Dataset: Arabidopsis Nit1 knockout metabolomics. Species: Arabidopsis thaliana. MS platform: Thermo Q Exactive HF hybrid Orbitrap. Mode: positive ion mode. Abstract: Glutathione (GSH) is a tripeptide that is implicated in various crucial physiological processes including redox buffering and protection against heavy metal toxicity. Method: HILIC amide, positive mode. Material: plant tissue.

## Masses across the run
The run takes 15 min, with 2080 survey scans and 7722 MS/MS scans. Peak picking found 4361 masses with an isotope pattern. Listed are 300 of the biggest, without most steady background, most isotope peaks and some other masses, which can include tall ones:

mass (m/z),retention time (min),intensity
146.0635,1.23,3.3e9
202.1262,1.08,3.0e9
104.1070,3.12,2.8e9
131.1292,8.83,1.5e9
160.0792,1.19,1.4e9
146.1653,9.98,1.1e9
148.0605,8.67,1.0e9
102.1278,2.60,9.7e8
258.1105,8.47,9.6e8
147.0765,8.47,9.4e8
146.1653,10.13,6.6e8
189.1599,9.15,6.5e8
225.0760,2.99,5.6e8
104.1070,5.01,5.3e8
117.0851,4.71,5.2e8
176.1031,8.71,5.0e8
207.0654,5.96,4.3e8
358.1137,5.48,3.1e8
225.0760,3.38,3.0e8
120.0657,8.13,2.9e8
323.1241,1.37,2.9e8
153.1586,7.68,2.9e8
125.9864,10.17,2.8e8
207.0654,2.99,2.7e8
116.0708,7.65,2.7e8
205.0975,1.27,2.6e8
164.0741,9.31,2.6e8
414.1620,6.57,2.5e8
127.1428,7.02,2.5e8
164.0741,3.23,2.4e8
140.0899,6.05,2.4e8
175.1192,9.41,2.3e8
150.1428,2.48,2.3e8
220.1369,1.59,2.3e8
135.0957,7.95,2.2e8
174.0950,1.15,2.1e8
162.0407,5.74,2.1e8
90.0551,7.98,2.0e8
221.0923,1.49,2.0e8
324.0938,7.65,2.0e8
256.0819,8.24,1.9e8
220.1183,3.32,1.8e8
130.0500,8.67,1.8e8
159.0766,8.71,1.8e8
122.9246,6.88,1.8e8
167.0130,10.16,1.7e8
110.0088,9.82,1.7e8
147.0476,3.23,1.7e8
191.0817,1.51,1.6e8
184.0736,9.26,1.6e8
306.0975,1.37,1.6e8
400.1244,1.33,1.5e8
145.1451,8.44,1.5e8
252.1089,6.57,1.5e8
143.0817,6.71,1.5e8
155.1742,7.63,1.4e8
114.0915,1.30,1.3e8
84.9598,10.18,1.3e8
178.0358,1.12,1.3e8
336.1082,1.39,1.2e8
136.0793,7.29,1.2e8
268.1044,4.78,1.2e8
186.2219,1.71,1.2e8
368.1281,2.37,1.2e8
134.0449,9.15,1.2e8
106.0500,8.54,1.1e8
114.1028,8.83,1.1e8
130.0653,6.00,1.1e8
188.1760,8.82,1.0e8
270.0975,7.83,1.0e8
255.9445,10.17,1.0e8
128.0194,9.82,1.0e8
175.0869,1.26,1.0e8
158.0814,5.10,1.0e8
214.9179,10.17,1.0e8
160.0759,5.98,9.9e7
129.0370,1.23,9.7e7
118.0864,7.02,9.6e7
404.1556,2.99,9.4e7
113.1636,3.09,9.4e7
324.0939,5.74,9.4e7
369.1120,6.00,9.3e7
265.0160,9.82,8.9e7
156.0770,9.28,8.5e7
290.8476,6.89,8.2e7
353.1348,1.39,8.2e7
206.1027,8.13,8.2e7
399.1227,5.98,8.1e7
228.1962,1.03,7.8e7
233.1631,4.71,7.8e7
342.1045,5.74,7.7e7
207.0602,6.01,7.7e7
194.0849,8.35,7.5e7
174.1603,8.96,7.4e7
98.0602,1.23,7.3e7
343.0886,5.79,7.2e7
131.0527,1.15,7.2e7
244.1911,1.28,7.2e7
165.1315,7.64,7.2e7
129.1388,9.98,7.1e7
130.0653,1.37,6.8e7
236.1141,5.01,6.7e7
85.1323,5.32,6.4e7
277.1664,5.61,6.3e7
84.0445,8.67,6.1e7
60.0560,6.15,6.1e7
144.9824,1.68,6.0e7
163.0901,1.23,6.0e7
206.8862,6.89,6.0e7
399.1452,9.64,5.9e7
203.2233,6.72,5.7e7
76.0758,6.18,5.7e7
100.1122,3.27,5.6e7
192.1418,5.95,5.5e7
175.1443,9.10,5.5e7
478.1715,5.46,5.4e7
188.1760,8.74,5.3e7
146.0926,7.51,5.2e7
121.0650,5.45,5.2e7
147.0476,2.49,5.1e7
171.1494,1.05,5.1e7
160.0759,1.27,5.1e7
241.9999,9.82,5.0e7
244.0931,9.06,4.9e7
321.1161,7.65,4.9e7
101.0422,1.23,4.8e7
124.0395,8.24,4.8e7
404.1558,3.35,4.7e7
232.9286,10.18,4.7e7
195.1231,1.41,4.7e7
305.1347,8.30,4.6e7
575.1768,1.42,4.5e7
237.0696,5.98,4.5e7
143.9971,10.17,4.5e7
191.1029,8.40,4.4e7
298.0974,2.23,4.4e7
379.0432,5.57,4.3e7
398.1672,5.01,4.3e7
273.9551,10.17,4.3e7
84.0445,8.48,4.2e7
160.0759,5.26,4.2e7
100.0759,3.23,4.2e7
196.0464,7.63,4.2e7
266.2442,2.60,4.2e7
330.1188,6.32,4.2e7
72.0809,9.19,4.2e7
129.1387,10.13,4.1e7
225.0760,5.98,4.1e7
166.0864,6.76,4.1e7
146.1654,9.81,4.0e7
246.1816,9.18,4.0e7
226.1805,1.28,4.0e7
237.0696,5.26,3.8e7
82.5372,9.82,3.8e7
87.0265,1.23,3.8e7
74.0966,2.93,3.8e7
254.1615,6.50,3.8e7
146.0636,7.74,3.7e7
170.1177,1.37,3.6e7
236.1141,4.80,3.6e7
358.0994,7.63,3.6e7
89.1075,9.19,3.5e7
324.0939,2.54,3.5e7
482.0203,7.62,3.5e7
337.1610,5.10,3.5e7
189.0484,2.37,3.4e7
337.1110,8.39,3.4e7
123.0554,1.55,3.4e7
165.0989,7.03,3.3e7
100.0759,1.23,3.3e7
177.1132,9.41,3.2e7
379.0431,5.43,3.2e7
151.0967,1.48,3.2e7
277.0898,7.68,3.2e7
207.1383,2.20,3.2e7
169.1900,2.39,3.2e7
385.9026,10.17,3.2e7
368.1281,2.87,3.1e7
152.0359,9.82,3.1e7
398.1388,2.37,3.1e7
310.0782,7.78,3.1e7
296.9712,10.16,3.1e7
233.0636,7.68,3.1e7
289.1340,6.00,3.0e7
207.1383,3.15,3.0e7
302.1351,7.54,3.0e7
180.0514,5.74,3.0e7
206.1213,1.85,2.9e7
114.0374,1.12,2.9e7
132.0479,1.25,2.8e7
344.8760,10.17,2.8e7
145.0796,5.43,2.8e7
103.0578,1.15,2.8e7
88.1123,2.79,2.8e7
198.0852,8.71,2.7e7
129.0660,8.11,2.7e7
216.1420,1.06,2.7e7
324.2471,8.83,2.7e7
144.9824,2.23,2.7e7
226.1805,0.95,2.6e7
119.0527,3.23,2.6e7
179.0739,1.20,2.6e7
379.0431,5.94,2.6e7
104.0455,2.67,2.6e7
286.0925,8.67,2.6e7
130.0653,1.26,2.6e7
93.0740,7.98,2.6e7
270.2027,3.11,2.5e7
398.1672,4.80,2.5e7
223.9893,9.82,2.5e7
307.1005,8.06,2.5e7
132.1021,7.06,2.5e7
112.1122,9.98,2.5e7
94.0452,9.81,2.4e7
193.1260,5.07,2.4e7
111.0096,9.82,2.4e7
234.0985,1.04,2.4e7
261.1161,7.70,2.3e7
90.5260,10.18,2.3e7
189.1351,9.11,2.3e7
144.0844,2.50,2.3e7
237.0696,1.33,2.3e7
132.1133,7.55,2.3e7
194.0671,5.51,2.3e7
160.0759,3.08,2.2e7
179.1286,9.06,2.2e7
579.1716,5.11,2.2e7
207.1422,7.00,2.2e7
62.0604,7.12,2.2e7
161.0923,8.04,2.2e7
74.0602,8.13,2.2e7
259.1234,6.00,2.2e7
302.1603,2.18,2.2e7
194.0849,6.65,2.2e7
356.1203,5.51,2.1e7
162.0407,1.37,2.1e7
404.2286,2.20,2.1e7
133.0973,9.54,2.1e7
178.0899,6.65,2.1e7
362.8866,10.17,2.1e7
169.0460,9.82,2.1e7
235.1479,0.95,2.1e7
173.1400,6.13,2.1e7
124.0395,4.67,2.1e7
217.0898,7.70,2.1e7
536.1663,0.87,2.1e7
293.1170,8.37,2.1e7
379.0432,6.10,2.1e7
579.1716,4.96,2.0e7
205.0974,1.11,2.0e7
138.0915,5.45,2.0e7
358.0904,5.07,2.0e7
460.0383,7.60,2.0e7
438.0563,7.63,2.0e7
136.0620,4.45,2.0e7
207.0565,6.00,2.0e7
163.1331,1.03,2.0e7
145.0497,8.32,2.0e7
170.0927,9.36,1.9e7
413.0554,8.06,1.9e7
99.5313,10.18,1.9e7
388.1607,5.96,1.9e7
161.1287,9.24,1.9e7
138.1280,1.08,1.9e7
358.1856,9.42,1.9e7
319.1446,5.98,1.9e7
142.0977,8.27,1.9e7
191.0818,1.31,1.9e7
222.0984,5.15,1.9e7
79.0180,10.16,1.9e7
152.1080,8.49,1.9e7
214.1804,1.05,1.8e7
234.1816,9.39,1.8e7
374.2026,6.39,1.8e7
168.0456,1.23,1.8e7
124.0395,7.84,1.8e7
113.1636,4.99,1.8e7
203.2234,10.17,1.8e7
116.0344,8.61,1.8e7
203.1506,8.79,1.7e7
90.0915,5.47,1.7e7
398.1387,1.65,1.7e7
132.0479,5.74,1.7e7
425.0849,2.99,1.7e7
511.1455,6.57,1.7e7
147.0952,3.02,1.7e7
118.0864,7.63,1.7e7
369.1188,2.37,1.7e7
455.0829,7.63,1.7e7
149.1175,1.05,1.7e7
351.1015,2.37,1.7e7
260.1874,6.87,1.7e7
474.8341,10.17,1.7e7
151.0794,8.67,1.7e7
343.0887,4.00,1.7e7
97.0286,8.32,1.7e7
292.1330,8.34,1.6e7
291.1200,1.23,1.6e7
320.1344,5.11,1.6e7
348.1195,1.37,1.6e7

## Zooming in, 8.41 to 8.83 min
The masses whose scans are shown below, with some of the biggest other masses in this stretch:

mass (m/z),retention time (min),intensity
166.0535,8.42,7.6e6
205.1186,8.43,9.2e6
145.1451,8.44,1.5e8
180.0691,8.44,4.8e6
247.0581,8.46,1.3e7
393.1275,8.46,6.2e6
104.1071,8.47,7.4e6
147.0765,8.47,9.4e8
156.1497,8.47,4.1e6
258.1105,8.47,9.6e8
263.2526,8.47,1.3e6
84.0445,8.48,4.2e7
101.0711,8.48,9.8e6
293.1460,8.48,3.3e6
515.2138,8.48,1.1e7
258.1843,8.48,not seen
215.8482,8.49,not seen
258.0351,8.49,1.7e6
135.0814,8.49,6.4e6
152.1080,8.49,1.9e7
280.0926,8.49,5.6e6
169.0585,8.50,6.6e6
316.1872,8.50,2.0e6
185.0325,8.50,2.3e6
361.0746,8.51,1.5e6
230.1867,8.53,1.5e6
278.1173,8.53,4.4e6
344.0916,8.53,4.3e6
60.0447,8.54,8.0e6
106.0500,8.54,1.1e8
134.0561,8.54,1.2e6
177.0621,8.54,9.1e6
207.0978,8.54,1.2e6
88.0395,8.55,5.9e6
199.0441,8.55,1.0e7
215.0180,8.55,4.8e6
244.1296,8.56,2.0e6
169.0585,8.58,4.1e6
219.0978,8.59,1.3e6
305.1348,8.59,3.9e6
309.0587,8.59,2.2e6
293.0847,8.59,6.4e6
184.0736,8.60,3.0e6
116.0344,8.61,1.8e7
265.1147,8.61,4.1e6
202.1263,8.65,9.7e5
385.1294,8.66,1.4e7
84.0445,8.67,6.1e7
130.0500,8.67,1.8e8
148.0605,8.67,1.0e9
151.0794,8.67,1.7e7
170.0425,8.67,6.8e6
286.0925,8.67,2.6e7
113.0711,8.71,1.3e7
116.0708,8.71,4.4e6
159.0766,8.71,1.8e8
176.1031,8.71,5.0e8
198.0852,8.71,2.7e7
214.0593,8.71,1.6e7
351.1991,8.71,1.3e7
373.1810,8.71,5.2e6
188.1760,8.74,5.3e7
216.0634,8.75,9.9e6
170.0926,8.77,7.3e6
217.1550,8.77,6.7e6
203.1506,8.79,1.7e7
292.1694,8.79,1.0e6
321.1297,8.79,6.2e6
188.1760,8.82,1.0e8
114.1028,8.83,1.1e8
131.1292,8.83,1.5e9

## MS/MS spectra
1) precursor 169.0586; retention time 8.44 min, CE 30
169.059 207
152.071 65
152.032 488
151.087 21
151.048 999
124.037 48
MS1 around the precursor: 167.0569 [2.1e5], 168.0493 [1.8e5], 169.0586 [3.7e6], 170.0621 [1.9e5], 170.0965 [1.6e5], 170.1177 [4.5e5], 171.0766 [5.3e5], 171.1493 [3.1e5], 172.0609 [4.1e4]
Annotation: [M+Na]+ of C5H10N2O3: Glutamine, NC(=O)CCC(N)C(=O)O. Class: Carboxylic acids and derivatives.
Peak assignments: 169.059 C5H10N2NaO3+ precursor; 152.032 C5H7NNaO3+ loss of NH3; 151.048 C5H8N2NaO2+ loss of H2O; 124.037 C4H7NNaO2+ loss of CH3NO
Structure candidates for C5H10N2O3 [M+Na]+, most likely first: Glutamine, NC(=O)CCC(N)C(=O)O 0.94; other 0.06

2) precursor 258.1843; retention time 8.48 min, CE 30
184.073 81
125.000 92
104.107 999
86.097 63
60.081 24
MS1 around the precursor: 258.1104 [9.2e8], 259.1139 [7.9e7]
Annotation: By mass alone: 104.107 C5H14NO+, 86.097 C5H12N+. Commonly read as 104.107 (choline), though other structures fit.

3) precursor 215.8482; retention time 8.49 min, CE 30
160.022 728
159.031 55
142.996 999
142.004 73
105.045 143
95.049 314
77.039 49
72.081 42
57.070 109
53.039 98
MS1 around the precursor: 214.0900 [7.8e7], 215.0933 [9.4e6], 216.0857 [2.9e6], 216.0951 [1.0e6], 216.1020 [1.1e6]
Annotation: Not annotated.

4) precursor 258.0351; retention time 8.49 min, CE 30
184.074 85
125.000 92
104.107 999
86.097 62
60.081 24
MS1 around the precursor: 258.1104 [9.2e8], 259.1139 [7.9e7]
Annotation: Unknown. The spectrum may be mixed.

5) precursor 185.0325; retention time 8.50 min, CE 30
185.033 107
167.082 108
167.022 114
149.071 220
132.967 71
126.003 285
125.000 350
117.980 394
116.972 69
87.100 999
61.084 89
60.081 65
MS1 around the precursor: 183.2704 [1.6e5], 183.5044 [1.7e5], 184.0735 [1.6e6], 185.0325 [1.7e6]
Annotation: Comes out with scan 1, and the two masses fit one molecule, C5H10N2O3, as [M+Na]+ there and [M+K]+ here. Without that clue: Losses from the precursor: H2O to 167.022.

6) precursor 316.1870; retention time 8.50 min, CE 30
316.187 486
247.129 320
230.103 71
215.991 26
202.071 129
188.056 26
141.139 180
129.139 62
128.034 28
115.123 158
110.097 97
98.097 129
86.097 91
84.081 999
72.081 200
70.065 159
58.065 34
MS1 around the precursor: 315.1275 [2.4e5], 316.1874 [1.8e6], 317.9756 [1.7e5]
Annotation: Ion formula probably C14H26N3O5+.
Peak assignments: 316.187 C14H26N3O5+ precursor; 247.129 C10H19N2O5+ loss of C4H7N; 230.103 C10H16NO5+ loss of C4H10N2; 202.071 C8H12NO5+; 141.139 C8H17N2+; 129.139 C7H17N2+; 115.123 C6H15N2+; 110.097 C7H12N+; 98.097 C6H12N+; 86.097 C5H12N+; 84.081 C5H10N+; 72.081 C4H10N+; 70.065 C4H8N+

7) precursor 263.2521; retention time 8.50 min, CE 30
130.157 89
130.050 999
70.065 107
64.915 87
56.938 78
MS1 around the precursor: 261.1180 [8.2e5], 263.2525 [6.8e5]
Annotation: Unassigned.

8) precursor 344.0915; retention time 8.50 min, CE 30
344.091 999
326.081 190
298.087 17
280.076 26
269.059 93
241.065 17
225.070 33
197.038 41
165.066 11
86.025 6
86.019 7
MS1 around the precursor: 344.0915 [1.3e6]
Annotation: Ion formula probably C13H18N3O6S+. This scan alone may not settle the call.
Peak assignments: 344.091 C13H18N3O6S+ precursor; 326.081 C13H16N3O5S+ loss of H2O; 298.087 C12H16N3O4S+ loss of CH2O2; 280.076 C12H14N3O3S+ loss of CH2O2 + H2O; 269.059 C11H13N2O4S+ loss of C2H5NO2; 241.065 C10H13N2O3S+; 225.070 C10H13N2O2S+; 197.038 C8H9N2O2S+; 165.066 C8H9N2O2+

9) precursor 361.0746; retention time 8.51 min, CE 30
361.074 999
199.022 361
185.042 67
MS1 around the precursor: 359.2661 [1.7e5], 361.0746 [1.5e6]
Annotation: Likely ascorbyl glucoside, O=C1OC(C(O)CO)C(O)=C1OC1OC(CO)C(O)C(O)C1O or a close isomer (C12H18O11, [M+Na]+).
Peak assignments: 361.074 C12H18NaO11+ precursor; 199.022 C6H8NaO6+; 185.042 C6H10NaO5+
Structure candidates for C12H18O11 [M+Na]+, most likely first: ascorbyl glucoside, O=C1OC(C(O)CO)C(O)=C1OC1OC(CO)C(O)C(O)C1O 0.30; other 0.70

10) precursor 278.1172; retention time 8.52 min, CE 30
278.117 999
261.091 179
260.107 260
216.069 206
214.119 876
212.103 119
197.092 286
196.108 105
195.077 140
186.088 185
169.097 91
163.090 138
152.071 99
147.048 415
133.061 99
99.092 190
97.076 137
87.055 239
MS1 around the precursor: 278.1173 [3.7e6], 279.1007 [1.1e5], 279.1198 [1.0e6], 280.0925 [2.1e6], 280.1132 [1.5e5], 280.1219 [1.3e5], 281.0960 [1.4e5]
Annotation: Ion C10H20N3O4S+, likely [M+H]+ of C10H19N3O4S; structure open.
Peak assignments: 278.117 C10H20N3O4S+ precursor; 261.091 C10H17N2O4S+ loss of NH3; 260.107 C10H18N3O3S+ loss of H2O; 216.069 C9H14NO3S+ loss of CH6N2O; 214.119 C9H16N3O3+ loss of CH4OS; 212.103 C9H14N3O3+; 197.092 C9H13N2O3+; 196.108 C9H14N3O2+; 195.077 C9H11N2O3+; 186.088 C7H12N3O3+ loss of C3H8OS; 169.097 C8H13N2O2+; 163.090 C6H15N2OS+; 152.071 C8H10NO2+; 147.048 C6H11O2S+; 133.061 C4H9N2O3+; 99.092 C5H11N2+; 97.076 C5H9N2+; 87.055 C3H7N2O+

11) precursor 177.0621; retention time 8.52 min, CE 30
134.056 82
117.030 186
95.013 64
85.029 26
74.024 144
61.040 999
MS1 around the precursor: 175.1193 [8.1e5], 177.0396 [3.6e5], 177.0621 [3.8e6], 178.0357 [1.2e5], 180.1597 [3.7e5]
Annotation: [M+H]+ of C4H8N4O4: Allantoic acid, NC(=O)NC(NC(N)=O)C(=O)O.
Peak assignments: 134.056 C3H8N3O3+ loss of HNCO; 117.030 C3H5N2O3+ loss of CH4N2O; 74.024 C2H4NO2+
Structure candidates for C4H8N4O4 [M+H]+, most likely first: Allantoic acid, NC(=O)NC(NC(N)=O)C(=O)O 0.90; other 0.10

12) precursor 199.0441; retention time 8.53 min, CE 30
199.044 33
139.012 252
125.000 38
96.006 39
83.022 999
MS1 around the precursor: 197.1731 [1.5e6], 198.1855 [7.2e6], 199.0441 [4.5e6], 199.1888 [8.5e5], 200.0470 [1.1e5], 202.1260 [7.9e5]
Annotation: Appears at about the same time as scan 11, and the two masses fit one molecule, C4H8N4O4, as [M+H]+ there and [M+Na]+ here. [M+Na]+ of C4H8N4O4, probably Allantoic acid, NC(=O)NC(NC(N)=O)C(=O)O. Class: Carboxylic acids and derivatives.
Peak assignments: 199.044 C4H8N4NaO4+ precursor; 139.012 C3H4N2NaO3+ loss of CH4N2O
Structure candidates for C4H8N4O4 [M+Na]+, most likely first: Allantoic acid, NC(=O)NC(NC(N)=O)C(=O)O 0.87; other 0.13

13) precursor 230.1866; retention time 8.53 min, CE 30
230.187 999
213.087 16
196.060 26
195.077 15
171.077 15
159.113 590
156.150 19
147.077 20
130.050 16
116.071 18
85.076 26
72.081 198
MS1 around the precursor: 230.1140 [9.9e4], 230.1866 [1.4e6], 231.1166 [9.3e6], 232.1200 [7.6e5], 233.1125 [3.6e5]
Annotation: Ion formula probably C11H24N3O2+.
Peak assignments: 230.187 C11H24N3O2+ precursor; 159.113 C7H15N2O2+ loss of C4H9N; 85.076 C4H9N2+; 72.081 C4H10N+

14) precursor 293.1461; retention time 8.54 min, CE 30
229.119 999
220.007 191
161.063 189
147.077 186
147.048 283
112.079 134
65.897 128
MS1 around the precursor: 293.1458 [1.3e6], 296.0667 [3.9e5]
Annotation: Appears at about the same time as scan 1, and the two masses fit one molecule, C5H10N2O3, as [M+Na]+ there and [2M+H]+ here. That would make the ion C10H21N4O6+.

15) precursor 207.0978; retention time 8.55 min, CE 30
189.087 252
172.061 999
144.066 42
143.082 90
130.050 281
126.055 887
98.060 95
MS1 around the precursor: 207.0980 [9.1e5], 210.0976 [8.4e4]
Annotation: Ion C7H15N2O5+, likely [M+H]+ of C7H14N2O5; structure open. Class: Carboxylic acids and derivatives.
Peak assignments: 189.087 C7H13N2O4+ loss of H2O; 172.061 C7H10NO4+ loss of H2O + NH3; 144.066 C6H10NO3+ loss of CH5NO2; 143.082 C6H11N2O2+ loss of CH2O2 + H2O; 130.050 C5H8NO3+ loss of C2H7NO2; 126.055 C6H8NO2+; 98.060 C5H8NO+
Structure candidates for C7H14N2O5 [M+H]+, most likely first: NC(=O)CCC(NCC(O)O)C(=O)O (in silico) 0.11; CC(NC(CC(N)=O)C(=O)O)C(O)O 0.05; 2,6-diamino-4-hydroxyheptanedioic acid, NC(CC(O)CC(N)C(=O)O)C(=O)O 0.04; NC(O)CNC(CCC(=O)O)C(=O)O (in silico) 0.03; other 0.77

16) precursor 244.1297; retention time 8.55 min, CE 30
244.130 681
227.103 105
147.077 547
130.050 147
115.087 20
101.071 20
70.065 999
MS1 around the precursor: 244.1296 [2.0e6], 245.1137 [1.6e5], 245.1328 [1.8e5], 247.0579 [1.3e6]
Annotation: Likely Pro-Gln, NC(=O)CCC(NC(=O)C1CCCN1)C(=O)O or a close isomer (C10H17N3O4, [M+H]+). Class: Carboxylic acids and derivatives.
Peak assignments: 244.130 C10H18N3O4+ precursor; 227.103 C10H15N2O4+ loss of NH3; 147.077 C5H11N2O3+ loss of C5H7NO; 130.050 C5H8NO3+; 70.065 C4H8N+

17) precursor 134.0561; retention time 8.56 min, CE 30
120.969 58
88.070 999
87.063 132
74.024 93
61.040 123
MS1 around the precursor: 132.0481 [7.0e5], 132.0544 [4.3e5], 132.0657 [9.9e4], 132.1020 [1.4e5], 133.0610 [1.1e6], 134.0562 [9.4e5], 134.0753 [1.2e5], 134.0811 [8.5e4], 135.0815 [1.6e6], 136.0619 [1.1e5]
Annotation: Composition C3H8N3O3+; not identified further. This ion alone may not settle the call. Much of the strong signal is not assigned to this ion.

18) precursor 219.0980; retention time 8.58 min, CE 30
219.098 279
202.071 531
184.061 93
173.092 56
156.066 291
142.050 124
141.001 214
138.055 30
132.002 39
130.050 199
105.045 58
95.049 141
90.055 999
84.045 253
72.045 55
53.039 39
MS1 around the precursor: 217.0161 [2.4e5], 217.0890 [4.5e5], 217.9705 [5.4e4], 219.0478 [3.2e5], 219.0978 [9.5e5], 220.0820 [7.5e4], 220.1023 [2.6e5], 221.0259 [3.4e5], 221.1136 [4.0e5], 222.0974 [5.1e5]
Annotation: Losses from the precursor: NH3 to 202.071, C5H7NO3 to 90.055. By mass alone: 173.092 C7H13N2O3+, 156.066 C7H10NO3+, 142.050 C6H8NO3+, 130.050 C5H8NO3+, 95.049 C6H7O+, 90.055 C3H8NO2+, 84.045 C4H6NO+, 72.045 C3H6NO+. Commonly read as 84.045 (glutamate or glutamine fragment), though other structures fit.

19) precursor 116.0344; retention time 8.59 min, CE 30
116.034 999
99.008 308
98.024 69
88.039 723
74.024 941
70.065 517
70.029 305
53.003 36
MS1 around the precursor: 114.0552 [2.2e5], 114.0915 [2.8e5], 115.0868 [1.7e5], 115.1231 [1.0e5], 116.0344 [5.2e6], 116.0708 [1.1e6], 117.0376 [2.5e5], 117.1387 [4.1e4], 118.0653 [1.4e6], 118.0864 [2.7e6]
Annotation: Composition C4H6NO3+; not identified further. Class: Carboxylic acids and derivatives.
Peak assignments: 116.034 C4H6NO3+ precursor; 99.008 C4H3O3+ loss of NH3; 98.024 C4H4NO2+ loss of H2O; 88.039 C3H6NO2+ loss of CO; 74.024 C2H4NO2+ loss of C2H2O; 70.029 C3H4NO+ loss of CH2O2

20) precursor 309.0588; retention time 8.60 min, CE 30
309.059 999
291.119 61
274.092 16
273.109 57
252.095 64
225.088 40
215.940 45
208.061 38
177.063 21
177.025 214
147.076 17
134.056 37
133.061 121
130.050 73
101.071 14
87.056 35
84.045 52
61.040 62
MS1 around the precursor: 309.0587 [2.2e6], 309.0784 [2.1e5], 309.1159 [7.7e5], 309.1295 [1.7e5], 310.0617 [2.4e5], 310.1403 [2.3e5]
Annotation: By mass alone: 147.076 C5H11N2O3+, 130.050 C5H8NO3+, 101.071 C4H9N2O+, 87.056 C3H7N2O+, 84.045 C4H6NO+. Commonly read as 84.045 (glutamate or glutamine fragment), though other structures fit.

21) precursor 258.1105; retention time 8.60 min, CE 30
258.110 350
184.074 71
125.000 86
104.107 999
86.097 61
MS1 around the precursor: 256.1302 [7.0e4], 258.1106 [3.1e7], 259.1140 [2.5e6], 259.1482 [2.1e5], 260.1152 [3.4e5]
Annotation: [M]+, C8H21NO6P, C[N+](C)(C)CCOP(=O)(O)OCC(O)CO, Glycero-3-phosphocholine [level 2] No standard was run, so an isomer is possible. Class: Lipids and lipid-like molecules / Glycerophospholipids.
Peak assignments: 258.110 C8H21NO6P+ precursor; 184.074 C5H15NO4P+ loss of C3H6O2; 125.000 C2H6O4P+; 104.107 C5H14NO+; 86.097 C5H12N+

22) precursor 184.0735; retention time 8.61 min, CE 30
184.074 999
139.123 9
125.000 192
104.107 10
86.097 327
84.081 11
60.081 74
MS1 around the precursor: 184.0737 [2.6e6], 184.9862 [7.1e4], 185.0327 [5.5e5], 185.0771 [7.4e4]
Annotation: Composition C5H15NO4P+; not identified further.
Peak assignments: 184.074 C5H15NO4P+ precursor; 125.000 C2H6O4P+ loss of C3H9N; 86.097 C5H12N+ loss of H3PO4; 60.081 C3H10N+

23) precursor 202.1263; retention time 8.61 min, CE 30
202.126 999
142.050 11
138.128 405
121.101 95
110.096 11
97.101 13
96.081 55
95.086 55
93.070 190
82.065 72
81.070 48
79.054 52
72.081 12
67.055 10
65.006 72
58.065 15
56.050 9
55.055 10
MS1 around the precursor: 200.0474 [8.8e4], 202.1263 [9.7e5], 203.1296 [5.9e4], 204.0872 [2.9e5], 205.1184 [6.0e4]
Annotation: Neutral formula C10H19NOS ([M+H]+); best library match 9-methanesulfinylnonanenitrile, SMILES CS(=O)CCCCCCCCC#N. A positional isomer or stereoisomer could give the same spectrum.
Peak assignments: 202.126 C10H20NOS+ precursor; 138.128 C9H16N+ loss of CH4OS; 121.101 C9H13+; 96.081 C6H10N+; 95.086 C7H11+; 93.070 C7H9+; 82.065 C5H8N+; 81.070 C6H9+; 79.054 C6H7+

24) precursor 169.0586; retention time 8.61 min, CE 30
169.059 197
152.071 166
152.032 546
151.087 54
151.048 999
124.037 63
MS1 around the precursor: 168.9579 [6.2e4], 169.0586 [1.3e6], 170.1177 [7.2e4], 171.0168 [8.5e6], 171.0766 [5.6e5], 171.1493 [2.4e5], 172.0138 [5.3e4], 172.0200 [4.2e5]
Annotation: [M+Na]+ of C5H10N2O3: Glutamine, NC(=O)CCC(N)C(=O)O. Class: Carboxylic acids and derivatives.
Peak assignments: 169.059 C5H10N2NaO3+ precursor; 152.032 C5H7NNaO3+ loss of NH3; 151.048 C5H8N2NaO2+ loss of H2O; 124.037 C4H7NNaO2+ loss of CH3NO
Structure candidates for C5H10N2O3 [M+Na]+, most likely first: Glutamine, NC(=O)CCC(N)C(=O)O 0.93; other 0.07

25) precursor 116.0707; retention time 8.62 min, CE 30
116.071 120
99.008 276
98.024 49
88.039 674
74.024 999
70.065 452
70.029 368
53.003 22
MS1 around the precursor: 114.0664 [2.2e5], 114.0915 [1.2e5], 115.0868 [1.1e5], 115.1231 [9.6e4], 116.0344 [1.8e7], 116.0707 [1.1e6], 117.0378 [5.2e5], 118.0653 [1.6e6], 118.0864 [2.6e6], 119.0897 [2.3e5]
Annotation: Composition C5H10NO2+; not identified further. Class: Carboxylic acids and derivatives. May be an in-source fragment.
Peak assignments: 116.071 C5H10NO2+ precursor; 88.039 C3H6NO2+ loss of C2H4; 74.024 C2H4NO2+ loss of C3H6; 70.065 C4H8N+ loss of CH2O2; 70.029 C3H4NO+ loss of C2H6O

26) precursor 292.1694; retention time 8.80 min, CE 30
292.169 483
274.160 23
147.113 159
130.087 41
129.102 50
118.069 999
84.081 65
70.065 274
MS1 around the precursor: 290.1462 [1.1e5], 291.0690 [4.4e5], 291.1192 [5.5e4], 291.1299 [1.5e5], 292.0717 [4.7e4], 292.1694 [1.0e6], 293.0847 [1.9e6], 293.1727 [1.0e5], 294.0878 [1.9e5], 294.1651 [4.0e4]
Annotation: Ion C12H26N3O3S+, likely [M+H]+ of C12H25N3O3S; structure open. Class: Carboxylic acids and derivatives.
Peak assignments: 292.169 C12H26N3O3S+ precursor; 147.113 C6H15N2O2+; 130.087 C6H12NO2+; 129.102 C6H13N2O+; 118.069 C5H12NS+; 84.081 C5H10N+; 70.065 C4H8N+
Structure candidates for C12H25N3O3S [M+H]+, most likely first: CNC(CCSC)C(=O)NC(CCCCN)C(=O)O (in silico) 0.12; other 0.88

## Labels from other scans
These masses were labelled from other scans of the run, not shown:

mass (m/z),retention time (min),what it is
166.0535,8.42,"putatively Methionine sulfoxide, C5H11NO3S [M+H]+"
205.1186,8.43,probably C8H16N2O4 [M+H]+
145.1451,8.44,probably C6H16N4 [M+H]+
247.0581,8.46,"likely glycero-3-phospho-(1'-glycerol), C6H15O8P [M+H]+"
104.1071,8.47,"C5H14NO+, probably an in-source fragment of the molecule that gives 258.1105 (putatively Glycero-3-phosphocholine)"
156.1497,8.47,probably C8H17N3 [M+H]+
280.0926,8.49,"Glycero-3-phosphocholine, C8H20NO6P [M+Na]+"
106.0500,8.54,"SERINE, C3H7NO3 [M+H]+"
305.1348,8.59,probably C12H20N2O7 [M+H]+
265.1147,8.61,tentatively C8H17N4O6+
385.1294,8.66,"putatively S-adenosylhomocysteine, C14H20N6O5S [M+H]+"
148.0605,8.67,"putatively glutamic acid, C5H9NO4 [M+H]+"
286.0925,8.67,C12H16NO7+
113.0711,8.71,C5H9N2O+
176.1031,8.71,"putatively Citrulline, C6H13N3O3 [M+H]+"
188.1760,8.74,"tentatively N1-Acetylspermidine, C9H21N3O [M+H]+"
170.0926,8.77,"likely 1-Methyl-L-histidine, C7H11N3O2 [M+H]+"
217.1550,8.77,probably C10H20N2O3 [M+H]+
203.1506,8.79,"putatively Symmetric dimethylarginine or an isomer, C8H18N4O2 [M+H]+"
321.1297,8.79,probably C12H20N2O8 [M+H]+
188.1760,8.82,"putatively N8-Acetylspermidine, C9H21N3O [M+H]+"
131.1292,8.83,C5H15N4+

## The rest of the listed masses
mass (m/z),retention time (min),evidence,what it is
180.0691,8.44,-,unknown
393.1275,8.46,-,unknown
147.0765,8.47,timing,probably [M+H]+ of the molecule that gives 169.0585 (Glutamine)
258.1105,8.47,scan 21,"putatively Glycero-3-phosphocholine, C8H21NO6P [M]+"
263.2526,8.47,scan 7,unknown
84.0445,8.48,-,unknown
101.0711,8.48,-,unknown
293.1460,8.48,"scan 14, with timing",probably [2M+H]+ of the molecule that gives 169.0585 (Glutamine)
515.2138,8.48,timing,probably [2M+H]+ of the molecule that gives 280.0926 (Glycero-3-phosphocholine)
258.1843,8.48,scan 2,unknown
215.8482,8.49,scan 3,unknown
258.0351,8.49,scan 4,unknown
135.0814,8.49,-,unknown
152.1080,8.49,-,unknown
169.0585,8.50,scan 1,"Glutamine, C5H10N2O3 [M+Na]+"
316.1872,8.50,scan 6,tentatively C14H26N3O5+
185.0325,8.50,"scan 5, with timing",probably [M+K]+ of the molecule that gives 169.0585 (Glutamine)
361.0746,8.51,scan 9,"likely ascorbyl glucoside or an isomer, C12H18O11 [M+Na]+"
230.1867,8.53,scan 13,tentatively C11H24N3O2+
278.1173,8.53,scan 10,probably C10H19N3O4S [M+H]+
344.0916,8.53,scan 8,tentatively C13H18N3O6S+
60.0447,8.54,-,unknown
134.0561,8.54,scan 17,probably C3H8N3O3+ (the spectrum may be mixed)
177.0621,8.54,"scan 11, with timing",probably [M+H]+ of the molecule that gives 199.0441 (likely Allantoic acid)
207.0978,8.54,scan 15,probably C7H14N2O5 [M+H]+
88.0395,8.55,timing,probably [M+H-H2O]+ of the molecule that gives 106.0500 (SERINE)
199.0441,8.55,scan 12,"likely Allantoic acid, C4H8N4O4 [M+Na]+"
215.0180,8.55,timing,probably [M+K]+ of the molecule that gives 199.0441 (likely Allantoic acid)
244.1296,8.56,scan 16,"likely Pro-Gln or an isomer, C10H17N3O4 [M+H]+"
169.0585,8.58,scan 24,"Glutamine, C5H10N2O3 [M+Na]+"
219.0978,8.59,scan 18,unknown
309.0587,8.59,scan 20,unknown
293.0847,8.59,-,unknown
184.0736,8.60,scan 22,C5H15NO4P+
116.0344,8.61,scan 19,C4H6NO3+
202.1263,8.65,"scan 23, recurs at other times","putatively 9-methanesulfinylnonanenitrile, C10H19NOS [M+H]+ (perhaps background, or a peak's tail)"
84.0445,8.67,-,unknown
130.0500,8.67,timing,probably [M+H-H2O]+ of the molecule that gives 148.0605 (putatively glutamic acid)
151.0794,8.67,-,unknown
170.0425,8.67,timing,probably [M+Na]+ of the molecule that gives 148.0605 (putatively glutamic acid)
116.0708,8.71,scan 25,C5H10NO2+
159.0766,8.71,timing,probably [M+H-NH3]+ of the molecule that gives 176.1031 (putatively Citrulline)
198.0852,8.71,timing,probably [M+Na]+ of the molecule that gives 176.1031 (putatively Citrulline)
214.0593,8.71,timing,probably [M+K]+ of the molecule that gives 176.1031 (putatively Citrulline)
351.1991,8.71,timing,probably [2M+H]+ of the molecule that gives 176.1031 (putatively Citrulline)
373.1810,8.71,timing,probably [2M+Na]+ of the molecule that gives 176.1031 (putatively Citrulline)
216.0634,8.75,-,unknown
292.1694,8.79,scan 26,probably C12H25N3O3S [M+H]+
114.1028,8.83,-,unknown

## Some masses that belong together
- At 8.47 min, 2 masses probably come from one molecule, putatively Glycero-3-phosphocholine (C8H21NO6P): 258.1105 [M]+ and 104.1071 fragment.
- At 8.49 min, 2 masses probably come from one molecule, Glycero-3-phosphocholine (C8H20NO6P): 280.0926 [M+Na]+ and 515.2138 [2M+H]+.
- At 8.50 min, 4 masses probably come from one molecule, Glutamine (C5H10N2O3): 169.0585 [M+Na]+, 147.0765 [M+H]+, 185.0325 [M+K]+ and 293.1460 [2M+H]+.
- At 8.54 min, 2 masses probably come from one molecule, SERINE (C3H7NO3): 106.0500 [M+H]+ and 88.0395 [M+H-H2O]+.
- At 8.55 min, 3 masses probably come from one molecule, likely Allantoic acid (C4H8N4O4): 199.0441 [M+Na]+, 177.0621 [M+H]+ and 215.0180 [M+K]+.
- At 8.67 min, 3 masses probably come from one molecule, putatively glutamic acid (C5H9NO4): 148.0605 [M+H]+, 170.0425 [M+Na]+ and 130.0500 [M+H-H2O]+.
- At 8.71 min, 6 masses probably come from one molecule, putatively Citrulline (C6H13N3O3): 176.1031 [M+H]+, 198.0852 [M+Na]+, 214.0593 [M+K]+, 351.1991 [2M+H]+, 373.1810 [2M+Na]+ and 159.0766 [M+H-NH3]+.